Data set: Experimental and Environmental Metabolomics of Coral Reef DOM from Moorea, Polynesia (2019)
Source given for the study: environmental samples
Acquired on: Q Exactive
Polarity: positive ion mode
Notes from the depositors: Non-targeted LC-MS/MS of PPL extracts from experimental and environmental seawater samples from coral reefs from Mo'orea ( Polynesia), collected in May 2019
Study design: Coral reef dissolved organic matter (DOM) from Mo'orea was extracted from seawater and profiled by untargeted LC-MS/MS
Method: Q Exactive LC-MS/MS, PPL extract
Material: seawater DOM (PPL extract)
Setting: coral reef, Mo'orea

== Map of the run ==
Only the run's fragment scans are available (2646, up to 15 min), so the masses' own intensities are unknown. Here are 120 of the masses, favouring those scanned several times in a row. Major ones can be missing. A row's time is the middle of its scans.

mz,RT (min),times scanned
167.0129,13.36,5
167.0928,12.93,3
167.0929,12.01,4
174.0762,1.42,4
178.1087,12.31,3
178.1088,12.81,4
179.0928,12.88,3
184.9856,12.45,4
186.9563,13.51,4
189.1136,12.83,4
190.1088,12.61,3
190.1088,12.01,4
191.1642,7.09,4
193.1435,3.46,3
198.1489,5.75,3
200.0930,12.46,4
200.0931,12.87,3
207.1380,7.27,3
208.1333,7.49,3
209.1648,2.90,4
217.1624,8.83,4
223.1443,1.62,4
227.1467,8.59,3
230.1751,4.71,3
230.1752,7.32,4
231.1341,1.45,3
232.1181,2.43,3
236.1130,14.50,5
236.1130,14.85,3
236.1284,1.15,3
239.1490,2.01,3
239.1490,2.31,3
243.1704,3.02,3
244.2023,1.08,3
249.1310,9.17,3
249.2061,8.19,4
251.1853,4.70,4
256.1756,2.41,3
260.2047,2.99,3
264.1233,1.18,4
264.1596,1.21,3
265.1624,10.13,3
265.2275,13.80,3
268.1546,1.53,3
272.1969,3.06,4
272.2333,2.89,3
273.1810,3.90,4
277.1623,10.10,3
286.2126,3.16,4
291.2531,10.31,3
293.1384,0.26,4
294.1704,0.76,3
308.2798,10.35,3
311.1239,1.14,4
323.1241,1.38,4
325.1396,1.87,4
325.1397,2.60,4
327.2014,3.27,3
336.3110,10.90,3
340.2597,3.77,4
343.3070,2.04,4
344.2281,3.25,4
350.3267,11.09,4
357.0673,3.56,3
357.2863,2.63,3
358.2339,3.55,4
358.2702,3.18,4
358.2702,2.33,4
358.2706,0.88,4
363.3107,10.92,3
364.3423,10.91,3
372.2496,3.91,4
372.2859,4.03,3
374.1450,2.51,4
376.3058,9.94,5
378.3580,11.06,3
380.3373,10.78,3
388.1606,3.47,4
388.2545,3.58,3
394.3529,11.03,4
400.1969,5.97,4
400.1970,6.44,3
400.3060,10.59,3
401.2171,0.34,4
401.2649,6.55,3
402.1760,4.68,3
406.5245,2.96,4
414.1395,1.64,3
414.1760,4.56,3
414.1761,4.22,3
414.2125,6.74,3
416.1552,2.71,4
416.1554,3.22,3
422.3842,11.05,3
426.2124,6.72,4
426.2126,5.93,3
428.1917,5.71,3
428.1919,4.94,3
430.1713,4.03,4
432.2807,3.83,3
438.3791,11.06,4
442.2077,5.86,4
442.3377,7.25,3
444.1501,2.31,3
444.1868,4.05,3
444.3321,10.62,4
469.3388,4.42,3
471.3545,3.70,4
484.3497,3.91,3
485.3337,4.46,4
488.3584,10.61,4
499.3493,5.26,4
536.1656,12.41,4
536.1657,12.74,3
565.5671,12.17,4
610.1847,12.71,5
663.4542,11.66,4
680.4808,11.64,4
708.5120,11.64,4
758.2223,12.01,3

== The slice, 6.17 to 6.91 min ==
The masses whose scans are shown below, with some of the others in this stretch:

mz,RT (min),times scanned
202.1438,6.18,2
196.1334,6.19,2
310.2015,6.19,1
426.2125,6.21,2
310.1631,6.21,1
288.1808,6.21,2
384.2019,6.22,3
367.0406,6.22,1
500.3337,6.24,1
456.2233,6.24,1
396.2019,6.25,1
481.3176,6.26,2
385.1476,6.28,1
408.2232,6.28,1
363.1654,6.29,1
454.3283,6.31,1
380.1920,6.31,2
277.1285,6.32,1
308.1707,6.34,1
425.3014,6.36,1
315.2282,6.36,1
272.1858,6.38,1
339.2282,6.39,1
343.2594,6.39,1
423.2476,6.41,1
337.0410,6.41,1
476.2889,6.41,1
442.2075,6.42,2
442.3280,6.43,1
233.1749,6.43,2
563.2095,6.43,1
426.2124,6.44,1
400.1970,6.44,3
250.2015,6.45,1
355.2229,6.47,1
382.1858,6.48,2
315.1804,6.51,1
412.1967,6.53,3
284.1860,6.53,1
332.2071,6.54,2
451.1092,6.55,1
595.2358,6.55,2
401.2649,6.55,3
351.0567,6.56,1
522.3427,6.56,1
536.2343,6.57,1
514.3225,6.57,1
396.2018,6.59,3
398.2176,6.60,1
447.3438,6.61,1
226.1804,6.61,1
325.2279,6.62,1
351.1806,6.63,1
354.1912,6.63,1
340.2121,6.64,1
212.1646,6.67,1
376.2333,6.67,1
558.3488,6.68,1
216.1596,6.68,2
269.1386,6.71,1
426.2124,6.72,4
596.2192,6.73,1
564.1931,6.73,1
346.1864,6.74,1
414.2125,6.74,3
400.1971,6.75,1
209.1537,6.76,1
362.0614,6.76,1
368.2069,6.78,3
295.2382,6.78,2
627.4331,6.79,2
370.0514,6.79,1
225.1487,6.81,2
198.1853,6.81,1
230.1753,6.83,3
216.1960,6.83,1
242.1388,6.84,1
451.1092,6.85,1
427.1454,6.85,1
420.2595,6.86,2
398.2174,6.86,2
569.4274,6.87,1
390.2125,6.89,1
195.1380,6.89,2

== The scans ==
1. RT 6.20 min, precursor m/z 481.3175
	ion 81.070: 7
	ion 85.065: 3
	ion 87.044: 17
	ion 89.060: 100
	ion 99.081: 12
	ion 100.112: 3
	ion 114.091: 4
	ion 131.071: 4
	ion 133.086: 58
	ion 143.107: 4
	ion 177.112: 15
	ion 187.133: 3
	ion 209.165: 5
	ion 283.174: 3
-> By mass alone: 133.086 C6H13O3+, 99.081 C6H11O+, 89.060 C4H9O2+, 87.044 C4H7O2+, 81.070 C6H9+. Often a marker: 133.086 (polyethylene glycol unit), 89.060 (polyethylene glycol unit); isomers are possible. Formula candidates: C27H45O7+, score 0.15.

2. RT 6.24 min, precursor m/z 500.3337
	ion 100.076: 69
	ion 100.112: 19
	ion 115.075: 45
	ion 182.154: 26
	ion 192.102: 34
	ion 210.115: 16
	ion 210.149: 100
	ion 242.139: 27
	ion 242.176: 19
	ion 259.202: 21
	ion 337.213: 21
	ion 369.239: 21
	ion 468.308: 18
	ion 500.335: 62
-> Ion C25H46N3O7+, likely [M+H]+ of C25H45N3O7; structure open.
Peaks: 500.335 C25H46N3O7+ (precursor); 468.308 C24H42N3O6+ loss of CH4O; 369.239 C19H33N2O5+ loss of C6H13NO2; 337.213 C18H29N2O4+ loss of C7H17NO3; 259.202 C13H27N2O3+; 242.176 C13H24NO3+; 242.139 C12H20NO4+; 210.149 C12H20NO2+; 210.115 C14H14N2+•; 192.102 C11H14NO2+; 182.154 C11H20NO+; 115.075 C6H11O2+; 100.112 C6H14N+; 100.076 C5H10NO+

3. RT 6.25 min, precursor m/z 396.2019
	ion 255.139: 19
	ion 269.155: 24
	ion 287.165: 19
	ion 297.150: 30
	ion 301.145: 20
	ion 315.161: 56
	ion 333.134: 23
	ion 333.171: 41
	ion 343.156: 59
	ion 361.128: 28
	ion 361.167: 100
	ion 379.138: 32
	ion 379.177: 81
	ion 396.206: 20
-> Ion C20H30NO7+, likely [M+NH4]+ of C20H26O7; structure open.

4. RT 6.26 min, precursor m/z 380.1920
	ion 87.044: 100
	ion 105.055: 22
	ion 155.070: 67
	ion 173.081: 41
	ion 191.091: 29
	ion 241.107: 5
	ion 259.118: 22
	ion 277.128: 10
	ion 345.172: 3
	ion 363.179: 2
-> [M+NH4]+ of C16H26O9, probably CC(O)CC(=O)OC(C)CC(=O)OC(C)CC(=O)OC(C)CC(=O)O. Class: Carboxylic acids and derivatives.
Possible structures for C16H26O9 [M+NH4]+ (probability): CC(O)CC(=O)OC(C)CC(=O)OC(C)CC(=O)OC(C)CC(=O)O, p=0.71; none of these, p=0.29
Peaks: 277.128 C12H21O7+ loss of C4H9NO2; 259.118 C12H19O6+ loss of C4H11NO3; 191.091 C8H15O5+ loss of C8H15NO4; 173.081 C8H13O4+; 155.070 C8H11O3+; 105.055 C4H9O3+; 87.044 C4H7O2+

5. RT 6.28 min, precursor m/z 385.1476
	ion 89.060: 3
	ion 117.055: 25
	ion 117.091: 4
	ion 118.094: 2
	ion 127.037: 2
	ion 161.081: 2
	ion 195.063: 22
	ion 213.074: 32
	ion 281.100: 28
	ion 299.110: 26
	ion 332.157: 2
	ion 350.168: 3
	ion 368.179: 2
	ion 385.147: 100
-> Elutes with scan 4, and the two masses fit one molecule, C16H26O9, as [M+NH4]+ there and [M+Na]+ here. Tentatively CC(O)CC(=O)OC(C)CC(=O)OC(C)CC(=O)OC(C)CC(=O)O (C16H26O9, [M+Na]+).
Possible structures for C16H26O9 [M+Na]+ (probability): CC(O)CC(=O)OC(C)CC(=O)OC(C)CC(=O)OC(C)CC(=O)O, p=0.56; none of these, p=0.44
Peaks: 385.147 C16H26NaO9+ (precursor); 299.110 C12H20NaO7+ loss of C4H6O2; 281.100 C12H18NaO6+ loss of C4H8O3; 213.074 C8H14NaO5+ loss of C8H12O4; 195.063 C8H12NaO4+ loss of C8H14O5; 161.081 C7H13O4+; 127.037 C4H8NaO3+; 117.091 C6H13O2+; 117.055 C5H9O3+; 89.060 C4H9O2+

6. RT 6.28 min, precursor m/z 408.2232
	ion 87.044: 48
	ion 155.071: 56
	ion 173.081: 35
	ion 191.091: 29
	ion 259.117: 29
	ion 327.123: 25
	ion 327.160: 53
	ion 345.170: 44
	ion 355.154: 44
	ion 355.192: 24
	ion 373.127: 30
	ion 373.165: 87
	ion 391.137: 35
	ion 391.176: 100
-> The ion is C18H34NO9+. This scan alone may not settle the call. Some main peaks are unassigned, so the spectrum may be mixed.

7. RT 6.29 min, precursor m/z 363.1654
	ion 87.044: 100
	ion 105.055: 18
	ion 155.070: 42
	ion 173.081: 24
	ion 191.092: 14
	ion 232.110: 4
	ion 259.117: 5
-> Appears at about the same time as scan 4, and the two masses fit one molecule, C16H26O9, as [M+NH4]+ there and [M+H]+ here. Tentatively CC(O)CC(=O)OC(C)CC(=O)OC(C)CC(=O)OC(C)CC(=O)O (C16H26O9, [M+H]+). Class: Carboxylic acids and derivatives.
Possible structures for C16H26O9 [M+H]+ (probability): CC(O)CC(=O)OC(C)CC(=O)OC(C)CC(=O)OC(C)CC(=O)O, p=0.64; none of these, p=0.36
Peaks: 259.117 C12H19O6+ loss of C4H8O3; 191.092 C8H15O5+ loss of C8H12O4; 173.081 C8H13O4+ loss of C8H14O5; 155.070 C8H11O3+; 105.055 C4H9O3+; 87.044 C4H7O2+

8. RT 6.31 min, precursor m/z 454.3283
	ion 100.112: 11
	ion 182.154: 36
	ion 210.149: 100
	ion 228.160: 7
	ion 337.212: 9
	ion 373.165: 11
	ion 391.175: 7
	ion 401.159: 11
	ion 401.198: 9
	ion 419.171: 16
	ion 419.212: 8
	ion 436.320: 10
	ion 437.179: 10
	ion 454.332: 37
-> The ion is C24H44N3O5+. This scan alone may not settle the call.
Peaks: 454.332 C24H44N3O5+ (precursor); 337.212 C18H29N2O4+ loss of C6H15NO; 228.160 C12H22NO3+; 210.149 C12H20NO2+; 182.154 C11H20NO+; 100.112 C6H14N+

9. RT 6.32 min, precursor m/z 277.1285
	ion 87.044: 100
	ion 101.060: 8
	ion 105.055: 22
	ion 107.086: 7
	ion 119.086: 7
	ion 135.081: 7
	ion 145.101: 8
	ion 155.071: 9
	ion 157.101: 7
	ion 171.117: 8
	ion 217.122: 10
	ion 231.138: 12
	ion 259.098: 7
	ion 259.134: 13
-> Ion C12H21O7+, likely [M+H]+ of C12H20O7; structure open.
Possible structures (probability): 3R-[3R-(3R-Hydroxybutyryloxy)-butyryloxy)buteric acid, CC(O)CC(=O)OC(C)CC(=O)OC(C)CC(=O)O as [M+H]+, p=0.43; CC(O)CC(=O)OCC(O)C(O)COC(=O)CC(C)O as [M+H-H2O]+, p=0.04; none of these, p=0.53
Peaks: 155.071 C8H11O3+ loss of C4H10O4; 145.101 C11H13+; 135.081 C9H11O+; 119.086 C9H11+; 107.086 C8H11+ loss of C4H10O7; 105.055 C4H9O3+ loss of C8H12O4; 101.060 C5H9O2+ loss of C7H12O5; 87.044 C4H7O2+ loss of C8H14O5

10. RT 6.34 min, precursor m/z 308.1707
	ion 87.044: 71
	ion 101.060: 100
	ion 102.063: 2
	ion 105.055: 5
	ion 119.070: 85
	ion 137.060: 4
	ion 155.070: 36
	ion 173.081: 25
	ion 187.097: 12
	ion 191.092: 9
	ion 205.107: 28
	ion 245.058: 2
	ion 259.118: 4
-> Tentatively COC(=O)CC(C)OC(=O)CC(C)OC(=O)CC(C)O (C13H22O7, [M+NH4]+). Class: Carboxylic acids and derivatives.
Possible structures for C13H22O7 [M+NH4]+ (probability): COC(=O)CC(C)OC(=O)CC(C)OC(=O)CC(C)O, p=0.51; none of these, p=0.49
Peaks: 205.107 C9H17O5+ loss of C4H9NO2; 191.092 C8H15O5+ loss of C5H11NO2; 187.097 C9H15O4+ loss of C4H11NO3; 173.081 C8H13O4+ loss of C5H13NO3; 155.070 C8H11O3+; 119.070 C5H11O3+ loss of C8H15NO4; 105.055 C4H9O3+; 101.060 C5H9O2+; 87.044 C4H7O2+

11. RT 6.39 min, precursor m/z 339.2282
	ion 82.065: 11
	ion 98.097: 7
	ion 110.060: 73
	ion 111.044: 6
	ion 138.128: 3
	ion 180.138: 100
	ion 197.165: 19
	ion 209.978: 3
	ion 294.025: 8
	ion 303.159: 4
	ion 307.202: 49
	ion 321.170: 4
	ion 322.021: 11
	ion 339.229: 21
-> Ion C18H31N2O4+, likely [M+H]+ of C18H30N2O4; structure open.
Peaks: 339.229 C18H31N2O4+ (precursor); 307.202 C17H27N2O3+ loss of CH4O; 197.165 C11H21N2O+ loss of C7H10O3; 180.138 C11H18NO+ loss of C7H13NO3; 111.044 C6H7O2+; 110.060 C6H8NO+; 98.097 C6H12N+; 82.065 C5H8N+

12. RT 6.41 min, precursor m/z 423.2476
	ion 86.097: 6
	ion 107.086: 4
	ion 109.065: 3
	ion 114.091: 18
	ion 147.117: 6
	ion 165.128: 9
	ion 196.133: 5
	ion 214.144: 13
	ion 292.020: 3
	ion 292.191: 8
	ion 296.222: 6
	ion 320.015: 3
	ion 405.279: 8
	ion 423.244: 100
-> By mass alone: 165.128 C11H17O+, 147.117 C11H15+, 114.091 C6H12NO+, 109.065 C7H9O+, 107.086 C8H11+, 86.097 C5H12N+. Often a marker: 86.097 (leucine or isoleucine immonium); isomers are possible.

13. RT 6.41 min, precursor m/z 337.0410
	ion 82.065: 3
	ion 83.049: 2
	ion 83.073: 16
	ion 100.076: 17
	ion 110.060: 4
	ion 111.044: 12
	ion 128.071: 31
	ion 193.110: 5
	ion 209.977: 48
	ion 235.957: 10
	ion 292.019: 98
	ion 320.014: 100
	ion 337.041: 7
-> Precursor loses NH3 to 320.014, CH3NO to 292.019. Formula candidates: C15H14ClN2O3S+, score 0.53; C8H15N2NaO9P+, score 0.43. Top candidate: [M+H]+ of C15H13ClN2O3S. Assuming C15H14ClN2O3S+: assigned ions: 320.014 C15H11ClNO3S+, 292.019 C14H11ClNO2S+, 209.977 C9H5ClNOS+, 128.071 C6H10NO2+, 111.044 C6H7O2+, 100.076 C5H10NO+.

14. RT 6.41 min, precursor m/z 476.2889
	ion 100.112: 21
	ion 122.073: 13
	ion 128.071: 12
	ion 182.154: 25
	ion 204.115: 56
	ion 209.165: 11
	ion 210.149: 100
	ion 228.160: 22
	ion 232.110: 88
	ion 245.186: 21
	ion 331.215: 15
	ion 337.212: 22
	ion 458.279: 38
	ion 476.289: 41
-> Precursor loses H2O to 458.279. By mass alone: 128.071 C6H10NO2+, 100.112 C6H14N+. Formula candidates: C27H39N3NaO3+, score 0.17.

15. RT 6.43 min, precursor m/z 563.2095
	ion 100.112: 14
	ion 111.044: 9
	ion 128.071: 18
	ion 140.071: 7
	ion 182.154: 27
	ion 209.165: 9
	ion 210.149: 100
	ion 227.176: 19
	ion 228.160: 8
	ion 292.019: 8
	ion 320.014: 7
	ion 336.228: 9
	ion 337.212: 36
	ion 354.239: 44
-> By mass alone: 140.071 C7H10NO2+, 128.071 C6H10NO2+, 111.044 C6H7O2+, 100.112 C6H14N+.

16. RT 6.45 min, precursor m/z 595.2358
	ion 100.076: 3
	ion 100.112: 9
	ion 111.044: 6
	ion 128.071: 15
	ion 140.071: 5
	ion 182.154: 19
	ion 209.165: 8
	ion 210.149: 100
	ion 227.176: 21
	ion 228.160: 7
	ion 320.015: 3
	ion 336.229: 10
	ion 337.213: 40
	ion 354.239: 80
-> By mass alone: 140.071 C7H10NO2+, 128.071 C6H10NO2+, 111.044 C6H7O2+, 100.112 C6H14N+.

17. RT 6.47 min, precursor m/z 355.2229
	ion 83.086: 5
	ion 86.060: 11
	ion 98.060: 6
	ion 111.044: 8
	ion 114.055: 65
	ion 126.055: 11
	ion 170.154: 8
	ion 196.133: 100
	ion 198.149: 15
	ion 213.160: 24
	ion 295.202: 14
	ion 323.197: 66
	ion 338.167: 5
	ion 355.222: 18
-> Ion C18H31N2O5+, likely [M+H]+ of C18H30N2O5; structure open.
Peaks: 355.222 C18H31N2O5+ (precursor); 323.197 C17H27N2O4+ loss of CH4O; 295.202 C16H27N2O3+ loss of C2H4O2; 213.160 C11H21N2O2+ loss of C7H10O3; 198.149 C11H20NO2+ loss of C7H11NO3; 196.133 C11H18NO2+ loss of C7H13NO3; 170.154 C10H20NO+ loss of C8H11NO4; 126.055 C6H8NO2+; 114.055 C5H8NO2+; 111.044 C6H7O2+; 98.060 C5H8NO+; 86.060 C4H8NO+; 83.086 C6H11+

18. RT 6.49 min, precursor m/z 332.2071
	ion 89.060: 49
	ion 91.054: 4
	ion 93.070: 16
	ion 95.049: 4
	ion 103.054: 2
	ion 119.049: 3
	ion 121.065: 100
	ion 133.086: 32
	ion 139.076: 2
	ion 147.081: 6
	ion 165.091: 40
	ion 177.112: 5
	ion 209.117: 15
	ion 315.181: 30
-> [M+NH4]+ of C16H26O6, probably 2-[2-[2-[2-(2-phenoxyethoxy)ethoxy]ethoxy]ethoxy]ethanol, OCCOCCOCCOCCOCCOc1ccccc1. Class: Phenol ethers.
Possible structures for C16H26O6 [M+NH4]+ (probability): 2-[2-[2-[2-(2-phenoxyethoxy)ethoxy]ethoxy]ethoxy]ethanol, OCCOCCOCCOCCOCCOc1ccccc1, p=0.76; none of these, p=0.24
Peaks: 315.181 C16H27O6+ loss of NH3; 177.112 C8H17O4+ (*CCOCCOCCOCCO); 165.091 C10H13O2+ (*CCOCCOc1ccccc1); 147.081 C10H11O+; 133.086 C6H13O3+ (*CCOCCOCCO); 121.065 C8H9O+ (*CCOc1ccccc1); 95.049 C6H7O+ (*Oc1ccccc1); 93.070 C7H9+; 91.054 C7H7+; 89.060 C4H9O2+ (*CCOCCO)

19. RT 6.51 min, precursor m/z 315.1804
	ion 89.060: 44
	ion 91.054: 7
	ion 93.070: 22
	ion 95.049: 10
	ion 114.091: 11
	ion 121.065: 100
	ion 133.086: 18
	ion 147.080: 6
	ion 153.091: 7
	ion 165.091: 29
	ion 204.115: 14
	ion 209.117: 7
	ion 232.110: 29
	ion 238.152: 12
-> Elutes with scan 18, and the two masses fit one molecule, C16H26O6, as [M+NH4]+ there and [M+H]+ here. [M+H]+ of C16H26O6; a weak lead is 2-[2-[2-[2-(2-phenoxyethoxy)ethoxy]ethoxy]ethoxy]ethanol, OCCOCCOCCOCCOCCOc1ccccc1 or something close to it.
Possible structures for C16H26O6 [M+H]+ (probability): 2-[2-[2-[2-(2-phenoxyethoxy)ethoxy]ethoxy]ethoxy]ethanol, OCCOCCOCCOCCOCCOc1ccccc1, p=0.23; none of these, p=0.77
Peaks: 232.110 C14H16O3+•; 209.117 C12H17O3+ loss of C4H10O3; 204.115 C13H16O2+•; 165.091 C10H13O2+ loss of C6H14O4; 153.091 C9H13O2+ loss of C7H14O4; 147.080 C10H11O+; 133.086 C6H13O3+ loss of C10H14O3; 121.065 C8H9O+ loss of C8H18O5; 95.049 C6H7O+; 93.070 C7H9+; 91.054 C7H7+; 89.060 C4H9O2+

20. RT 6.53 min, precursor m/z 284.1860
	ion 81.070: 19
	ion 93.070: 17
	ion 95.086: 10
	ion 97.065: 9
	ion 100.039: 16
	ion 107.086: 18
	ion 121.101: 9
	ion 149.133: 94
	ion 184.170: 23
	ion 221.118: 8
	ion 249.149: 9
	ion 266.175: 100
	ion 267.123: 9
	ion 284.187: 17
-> The ion is C15H26NO4+.
Peaks: 284.187 C15H26NO4+ (precursor); 266.175 C15H24NO3+ loss of H2O; 249.149 C15H21O3+ loss of H2O + NH3; 221.118 C13H17O3+; 184.170 C11H22NO+ loss of C4H4O3; 149.133 C11H17+ loss of C4H9NO4; 121.101 C9H13+ loss of C6H13NO4; 107.086 C8H11+ loss of C7H15NO4; 100.039 C4H6NO2+ loss of C11H20O2; 97.065 C6H9O+ loss of C9H17NO3; 95.086 C7H11+ loss of C8H15NO4; 93.070 C7H9+ loss of C8H17NO4; 81.070 C6H9+

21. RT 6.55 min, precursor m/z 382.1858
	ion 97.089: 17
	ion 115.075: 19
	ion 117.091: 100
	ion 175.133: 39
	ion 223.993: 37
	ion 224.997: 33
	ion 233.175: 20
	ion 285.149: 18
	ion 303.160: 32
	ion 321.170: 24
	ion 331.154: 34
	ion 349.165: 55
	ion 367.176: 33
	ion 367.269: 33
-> Ion C19H28NO7+, likely [M+NH4]+ of C19H24O7; structure open. This scan alone may not settle the call.
Peaks: 321.170 C18H25O5+ loss of CH3NO2; 303.160 C18H23O4+ loss of CH5NO3; 285.149 C18H21O3+; 175.133 C9H19O3+; 117.091 C6H13O2+; 115.075 C6H11O2+

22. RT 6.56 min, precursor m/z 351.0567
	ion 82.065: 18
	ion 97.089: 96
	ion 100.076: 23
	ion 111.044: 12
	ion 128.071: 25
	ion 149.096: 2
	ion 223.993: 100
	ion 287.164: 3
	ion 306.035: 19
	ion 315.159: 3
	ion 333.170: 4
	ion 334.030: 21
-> Precursor loses NH3 to 334.030, CH3NO to 306.035. Formula candidates: C16H16ClN2O3S+, score 0.58. Top candidate: [M+H]+ of C16H15ClN2O3S. Assuming C16H16ClN2O3S+: fragments: 334.030 C16H13ClNO3S+, 306.035 C15H13ClNO2S+, 223.993 C10H7ClNOS+, 128.071 C6H10NO2+, 111.044 C6H7O2+, 100.076 C5H10NO+, 82.065 C5H8N+.

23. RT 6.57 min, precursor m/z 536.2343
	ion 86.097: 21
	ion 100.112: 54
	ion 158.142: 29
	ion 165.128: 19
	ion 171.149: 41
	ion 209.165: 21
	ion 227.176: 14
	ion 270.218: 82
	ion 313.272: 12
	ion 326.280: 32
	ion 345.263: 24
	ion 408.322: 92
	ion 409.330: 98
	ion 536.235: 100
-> By mass alone: 171.149 C9H19N2O+, 165.128 C11H17O+, 100.112 C6H14N+, 86.097 C5H12N+. Often a marker: 86.097 (leucine or isoleucine immonium); isomers are possible.

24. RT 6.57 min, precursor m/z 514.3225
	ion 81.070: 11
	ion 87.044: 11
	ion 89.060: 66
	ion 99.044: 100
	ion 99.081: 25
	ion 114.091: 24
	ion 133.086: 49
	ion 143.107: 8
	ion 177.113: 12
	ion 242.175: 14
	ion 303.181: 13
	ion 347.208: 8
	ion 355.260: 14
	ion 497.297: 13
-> The ion is C23H48NO11+.
Peaks: 497.297 C23H45O11+ loss of NH3; 242.175 C13H24NO3+; 177.113 C8H17O4+; 143.107 C8H15O2+; 133.086 C6H13O3+; 99.081 C6H11O+; 99.044 C5H7O2+; 89.060 C4H9O2+; 87.044 C4H7O2+; 81.070 C6H9+

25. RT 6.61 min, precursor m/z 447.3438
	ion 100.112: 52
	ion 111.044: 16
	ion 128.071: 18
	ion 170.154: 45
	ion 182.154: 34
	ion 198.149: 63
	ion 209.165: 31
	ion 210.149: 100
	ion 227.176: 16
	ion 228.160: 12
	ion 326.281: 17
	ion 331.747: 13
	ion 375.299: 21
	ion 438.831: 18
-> By mass alone: 170.154 C10H20NO+, 128.071 C6H10NO2+, 111.044 C6H7O2+, 100.112 C6H14N+.

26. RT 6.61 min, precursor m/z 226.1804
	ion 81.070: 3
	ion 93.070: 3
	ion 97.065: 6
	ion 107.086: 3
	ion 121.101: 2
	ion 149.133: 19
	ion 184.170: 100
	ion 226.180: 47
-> The ion is C13H24NO2+.
Peaks: 226.180 C13H24NO2+ (precursor); 184.170 C11H22NO+ loss of C2H2O; 149.133 C11H17+ loss of C2H7NO2; 97.065 C6H9O+ loss of C7H15NO

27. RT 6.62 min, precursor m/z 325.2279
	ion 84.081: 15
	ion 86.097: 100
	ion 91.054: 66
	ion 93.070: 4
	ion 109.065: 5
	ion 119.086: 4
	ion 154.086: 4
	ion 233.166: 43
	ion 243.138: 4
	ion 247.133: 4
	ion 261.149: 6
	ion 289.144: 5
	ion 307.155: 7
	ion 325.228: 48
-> [M]+ of C21H29N2O, probably Denatonium, CC[N+](CC)(CC(=O)Nc1c(C)cccc1C)Cc1ccccc1.
Possible structures for C21H29N2O [M]+ (probability): Denatonium, CC[N+](CC)(CC(=O)Nc1c(C)cccc1C)Cc1ccccc1, p=0.79; none of these, p=0.21
Peaks: 325.228 C21H29N2O+ (precursor); 233.166 C14H21N2O+ loss of C7H8; 109.065 C7H9O+; 91.054 C7H7+ benzyl/tropylium; 86.097 C5H12N+; 84.081 C5H10N+

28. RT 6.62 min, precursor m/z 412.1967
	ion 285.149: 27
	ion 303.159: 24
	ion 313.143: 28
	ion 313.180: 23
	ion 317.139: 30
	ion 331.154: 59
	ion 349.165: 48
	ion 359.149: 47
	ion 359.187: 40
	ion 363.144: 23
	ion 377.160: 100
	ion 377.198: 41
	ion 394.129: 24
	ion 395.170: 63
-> Ion C20H30NO8+, likely [M+NH4]+ of C20H26O8; structure open.
Peaks: 395.170 C20H27O8+ loss of NH3; 377.160 C20H25O7+ loss of H2O + NH3; 363.144 C19H23O7+; 359.149 C20H23O6+ loss of 2 H2O + NH3; 349.165 C19H25O6+ loss of CH5NO2; 331.154 C19H23O5+; 317.139 C18H21O5+; 313.143 C19H21O4+; 303.159 C18H23O4+ loss of C2H7NO4; 285.149 C18H21O3+

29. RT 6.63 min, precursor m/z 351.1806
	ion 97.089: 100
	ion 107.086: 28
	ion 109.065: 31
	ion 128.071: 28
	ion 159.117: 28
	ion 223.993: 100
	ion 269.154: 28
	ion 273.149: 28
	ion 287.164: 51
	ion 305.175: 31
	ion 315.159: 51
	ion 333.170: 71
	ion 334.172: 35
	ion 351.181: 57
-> Ion C19H27O6+, likely [M+H]+ of C19H26O6; structure open.
Peaks: 351.181 C19H27O6+ (precursor); 333.170 C19H25O5+ loss of H2O; 315.159 C19H23O4+ loss of 2 H2O; 305.175 C18H25O4+ loss of CH2O2; 287.164 C18H23O3+ loss of CH2O2 + H2O; 273.149 C17H21O3+ loss of C2H6O3; 269.154 C18H21O2+; 159.117 C12H15+ loss of C7H12O6; 109.065 C7H9O+; 107.086 C8H11+

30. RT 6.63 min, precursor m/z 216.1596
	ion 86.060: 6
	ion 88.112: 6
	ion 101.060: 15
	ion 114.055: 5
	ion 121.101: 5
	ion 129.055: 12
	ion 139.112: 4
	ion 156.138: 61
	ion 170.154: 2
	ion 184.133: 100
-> Ion C11H22NO3+, likely [M+H]+ of C11H21NO3; structure open. Class: Fatty Acyls.
Peaks: 184.133 C10H18NO2+ loss of CH4O; 156.138 C9H18NO+ loss of C2H4O2; 139.112 C9H15O+ loss of C2H7NO2; 129.055 C6H9O3+ loss of C5H13N; 121.101 C9H13+; 114.055 C5H8NO2+ loss of C6H14O; 101.060 C5H9O2+ loss of C6H13NO; 88.112 C5H14N+ loss of C6H8O3; 86.060 C4H8NO+ loss of C7H14O2

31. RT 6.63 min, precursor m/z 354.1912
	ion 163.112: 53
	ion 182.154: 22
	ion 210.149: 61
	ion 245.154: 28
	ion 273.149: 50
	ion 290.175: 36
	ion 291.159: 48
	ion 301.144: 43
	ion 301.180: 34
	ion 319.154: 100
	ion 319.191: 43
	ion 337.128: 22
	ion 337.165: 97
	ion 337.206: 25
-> The ion is C18H28NO6+.
Peaks: 337.165 C18H25O6+ loss of NH3; 319.154 C18H23O5+ loss of H2O + NH3; 301.144 C18H21O4+ loss of 2 H2O + NH3; 291.159 C17H23O4+ loss of CH5NO2; 290.175 C17H24NO3+ loss of CH2O2 + H2O; 273.149 C17H21O3+; 245.154 C16H21O2+ loss of C2H7NO4; 210.149 C12H20NO2+ loss of C6H8O4; 182.154 C11H20NO+ loss of C7H8O5; 163.112 C11H15O+ loss of C7H13NO5

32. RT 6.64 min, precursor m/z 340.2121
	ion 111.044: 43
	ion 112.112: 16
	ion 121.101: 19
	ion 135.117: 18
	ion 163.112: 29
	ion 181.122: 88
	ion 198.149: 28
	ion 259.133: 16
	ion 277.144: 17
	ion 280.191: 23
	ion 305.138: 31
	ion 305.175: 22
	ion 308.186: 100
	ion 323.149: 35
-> The ion is C18H30NO5+.
Peaks: 308.186 C17H26NO4+ loss of CH4O; 305.175 C18H25O4+ loss of H2O + NH3; 280.191 C16H26NO3+ loss of C2H4O2; 277.144 C16H21O4+; 259.133 C16H19O3+; 198.149 C11H20NO2+ loss of C7H10O3; 181.122 C11H17O2+ loss of C7H13NO3; 163.112 C11H15O+ loss of C7H15NO4; 135.117 C10H15+; 121.101 C9H13+; 112.112 C7H14N+; 111.044 C6H7O2+

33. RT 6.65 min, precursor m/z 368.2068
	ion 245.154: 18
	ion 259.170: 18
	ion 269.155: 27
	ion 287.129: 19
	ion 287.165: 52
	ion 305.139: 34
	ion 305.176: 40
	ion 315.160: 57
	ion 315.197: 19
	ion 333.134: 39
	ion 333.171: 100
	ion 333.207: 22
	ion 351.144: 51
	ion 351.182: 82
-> Ion C19H30NO6+, likely [M+NH4]+ of C19H26O6; structure open.
Peaks: 333.171 C19H25O5+ loss of H2O + NH3; 315.160 C19H23O4+ loss of 2 H2O + NH3; 305.139 C17H21O5+; 287.165 C18H23O3+; 269.155 C18H21O2+; 259.170 C17H23O2+ loss of C2H7NO4; 245.154 C16H21O2+ loss of C3H9NO4

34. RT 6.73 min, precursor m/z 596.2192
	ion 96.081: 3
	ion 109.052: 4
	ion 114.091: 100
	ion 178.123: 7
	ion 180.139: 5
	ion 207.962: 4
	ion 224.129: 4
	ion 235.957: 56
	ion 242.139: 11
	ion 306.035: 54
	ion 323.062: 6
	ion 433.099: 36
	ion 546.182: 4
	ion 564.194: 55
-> Precursor loses CH4O to 564.194. By mass alone: 114.091 C6H12NO+.

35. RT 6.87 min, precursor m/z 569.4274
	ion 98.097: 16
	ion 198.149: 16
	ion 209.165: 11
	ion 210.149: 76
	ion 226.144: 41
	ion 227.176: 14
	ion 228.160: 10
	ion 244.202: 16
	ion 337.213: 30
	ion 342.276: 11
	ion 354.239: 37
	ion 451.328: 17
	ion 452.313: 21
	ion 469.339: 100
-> Ion C30H57N4O6+, likely [M+H]+ of C30H56N4O6; structure open.
Peaks: 469.339 C24H45N4O5+ loss of C6H12O; 452.313 C24H42N3O5+ loss of C6H15NO; 451.328 C24H43N4O4+ loss of C6H14O2; 354.239 C18H32N3O4+; 342.276 C18H36N3O3+; 337.213 C18H29N2O4+; 244.202 C12H26N3O2+; 228.160 C12H22NO3+; 227.176 C12H23N2O2+; 226.144 C12H20NO3+; 210.149 C12H20NO2+; 209.165 C12H21N2O+; 198.149 C11H20NO2+; 98.097 C6H12N+

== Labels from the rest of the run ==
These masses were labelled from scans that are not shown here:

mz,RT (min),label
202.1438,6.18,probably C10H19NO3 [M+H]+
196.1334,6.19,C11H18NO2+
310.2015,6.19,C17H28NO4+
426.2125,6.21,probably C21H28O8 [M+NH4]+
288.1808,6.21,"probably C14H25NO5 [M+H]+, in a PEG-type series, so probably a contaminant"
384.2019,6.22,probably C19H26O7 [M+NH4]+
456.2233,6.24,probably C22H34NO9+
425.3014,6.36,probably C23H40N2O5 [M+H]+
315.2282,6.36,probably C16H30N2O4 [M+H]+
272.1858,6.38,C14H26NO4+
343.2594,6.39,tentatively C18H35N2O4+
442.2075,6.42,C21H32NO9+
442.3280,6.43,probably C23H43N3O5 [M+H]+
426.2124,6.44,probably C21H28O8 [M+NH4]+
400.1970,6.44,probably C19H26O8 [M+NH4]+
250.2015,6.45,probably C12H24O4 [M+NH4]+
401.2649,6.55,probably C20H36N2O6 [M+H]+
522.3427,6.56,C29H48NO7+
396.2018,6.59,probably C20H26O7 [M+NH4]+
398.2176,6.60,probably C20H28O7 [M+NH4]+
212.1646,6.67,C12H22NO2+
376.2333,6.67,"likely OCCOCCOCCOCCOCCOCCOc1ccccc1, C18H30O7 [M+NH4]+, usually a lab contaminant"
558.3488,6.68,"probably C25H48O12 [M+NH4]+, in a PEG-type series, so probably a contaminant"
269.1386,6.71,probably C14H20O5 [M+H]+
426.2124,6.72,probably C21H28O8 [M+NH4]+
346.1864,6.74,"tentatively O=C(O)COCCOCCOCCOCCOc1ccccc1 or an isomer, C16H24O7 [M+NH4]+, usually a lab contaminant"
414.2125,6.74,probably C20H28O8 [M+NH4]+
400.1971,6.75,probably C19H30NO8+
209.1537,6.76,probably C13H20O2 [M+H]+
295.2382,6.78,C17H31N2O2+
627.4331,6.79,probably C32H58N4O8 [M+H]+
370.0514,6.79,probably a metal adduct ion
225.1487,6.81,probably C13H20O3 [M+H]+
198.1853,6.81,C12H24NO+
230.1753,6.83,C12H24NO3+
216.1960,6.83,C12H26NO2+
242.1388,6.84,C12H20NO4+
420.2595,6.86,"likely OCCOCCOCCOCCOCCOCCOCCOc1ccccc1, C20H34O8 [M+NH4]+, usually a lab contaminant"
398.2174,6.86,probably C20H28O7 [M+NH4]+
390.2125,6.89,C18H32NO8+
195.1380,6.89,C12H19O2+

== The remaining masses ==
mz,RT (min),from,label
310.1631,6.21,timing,"probably [M+Na]+ of the molecule that gives 288.1808 (C14H25NO5), in a PEG-type series, so probably a contaminant"
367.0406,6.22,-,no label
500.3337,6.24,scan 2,probably C25H45N3O7 [M+H]+
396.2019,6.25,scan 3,probably C20H26O7 [M+NH4]+
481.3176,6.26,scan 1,no label
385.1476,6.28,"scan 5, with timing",probably [M+Na]+ of the molecule that gives 380.1920 (C16H26O9)
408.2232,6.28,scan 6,probably C18H34NO9+ (the spectrum may be mixed)
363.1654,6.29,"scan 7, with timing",probably [M+H]+ of the molecule that gives 380.1920 (C16H26O9)
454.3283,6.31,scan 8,probably C24H44N3O5+
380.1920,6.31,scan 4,"likely CC(O)CC(=O)OC(C)CC(=O)OC(C)CC(=O)OC(C)CC(=O)O, C16H26O9 [M+NH4]+"
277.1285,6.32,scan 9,probably C12H20O7 [M+H]+
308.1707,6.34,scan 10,"tentatively COC(=O)CC(C)OC(=O)CC(C)OC(=O)CC(C)O, C13H22O7 [M+NH4]+"
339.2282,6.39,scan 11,probably C18H30N2O4 [M+H]+
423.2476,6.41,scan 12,no label
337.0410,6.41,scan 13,no label
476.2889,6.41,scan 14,no label
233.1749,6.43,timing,probably [M+H]+ of the molecule that gives 250.2015 (C12H24O4)
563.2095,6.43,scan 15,no label
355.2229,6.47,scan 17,probably C18H30N2O5 [M+H]+
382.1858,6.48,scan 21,probably C19H24O7 [M+NH4]+
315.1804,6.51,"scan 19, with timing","probably [M+H]+ of the molecule that gives 332.2071 (C16H26O6), usually a lab contaminant"
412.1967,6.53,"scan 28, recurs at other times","probably C20H26O8 [M+NH4]+ (perhaps background, or a peak's tail)"
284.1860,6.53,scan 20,C15H26NO4+
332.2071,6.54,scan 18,"likely 2-[2-[2-[2-(2-phenoxyethoxy)ethoxy]ethoxy]ethoxy]ethanol, C16H26O6 [M+NH4]+, usually a lab contaminant"
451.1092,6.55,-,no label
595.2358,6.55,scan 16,no label
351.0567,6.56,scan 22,no label
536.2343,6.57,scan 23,no label
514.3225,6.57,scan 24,"C23H48NO11+, in a PEG-type series, so probably a contaminant"
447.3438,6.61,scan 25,no label
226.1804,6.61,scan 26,C13H24NO2+
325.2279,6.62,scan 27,"likely Denatonium, C21H29N2O [M]+, usually a lab contaminant"
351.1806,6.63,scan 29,probably C19H26O6 [M+H]+
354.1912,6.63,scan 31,C18H28NO6+
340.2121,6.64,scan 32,C18H30NO5+
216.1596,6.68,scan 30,probably C11H21NO3 [M+H]+
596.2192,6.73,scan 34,no label
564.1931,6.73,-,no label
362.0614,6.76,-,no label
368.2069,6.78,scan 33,probably C19H26O6 [M+NH4]+
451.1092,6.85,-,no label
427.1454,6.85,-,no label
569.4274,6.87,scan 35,probably C30H56N4O6 [M+H]+

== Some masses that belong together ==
- At 6.21 min, 2 masses probably come from one molecule, C14H25NO5, in a PEG-type series, so probably a contaminant: 288.1808 [M+H]+ and 310.1631 [M+Na]+.
- At 6.31 min, 3 masses probably come from one molecule, likely CC(O)CC(=O)OC(C)CC(=O)OC(C)CC(=O)OC(C)CC(=O)O (C16H26O9): 380.1920 [M+NH4]+, 363.1654 [M+H]+ and 385.1476 [M+Na]+.
- At 6.45 min, 2 masses probably come from one molecule, C12H24O4: 250.2015 [M+NH4]+ and 233.1749 [M+H]+.
- At 6.54 min, 2 masses probably come from one molecule, likely 2-[2-[2-[2-(2-phenoxyethoxy)ethoxy]ethoxy]ethoxy]ethanol (C16H26O6), usually a lab contaminant: 332.2071 [M+NH4]+ and 315.1804 [M+H]+.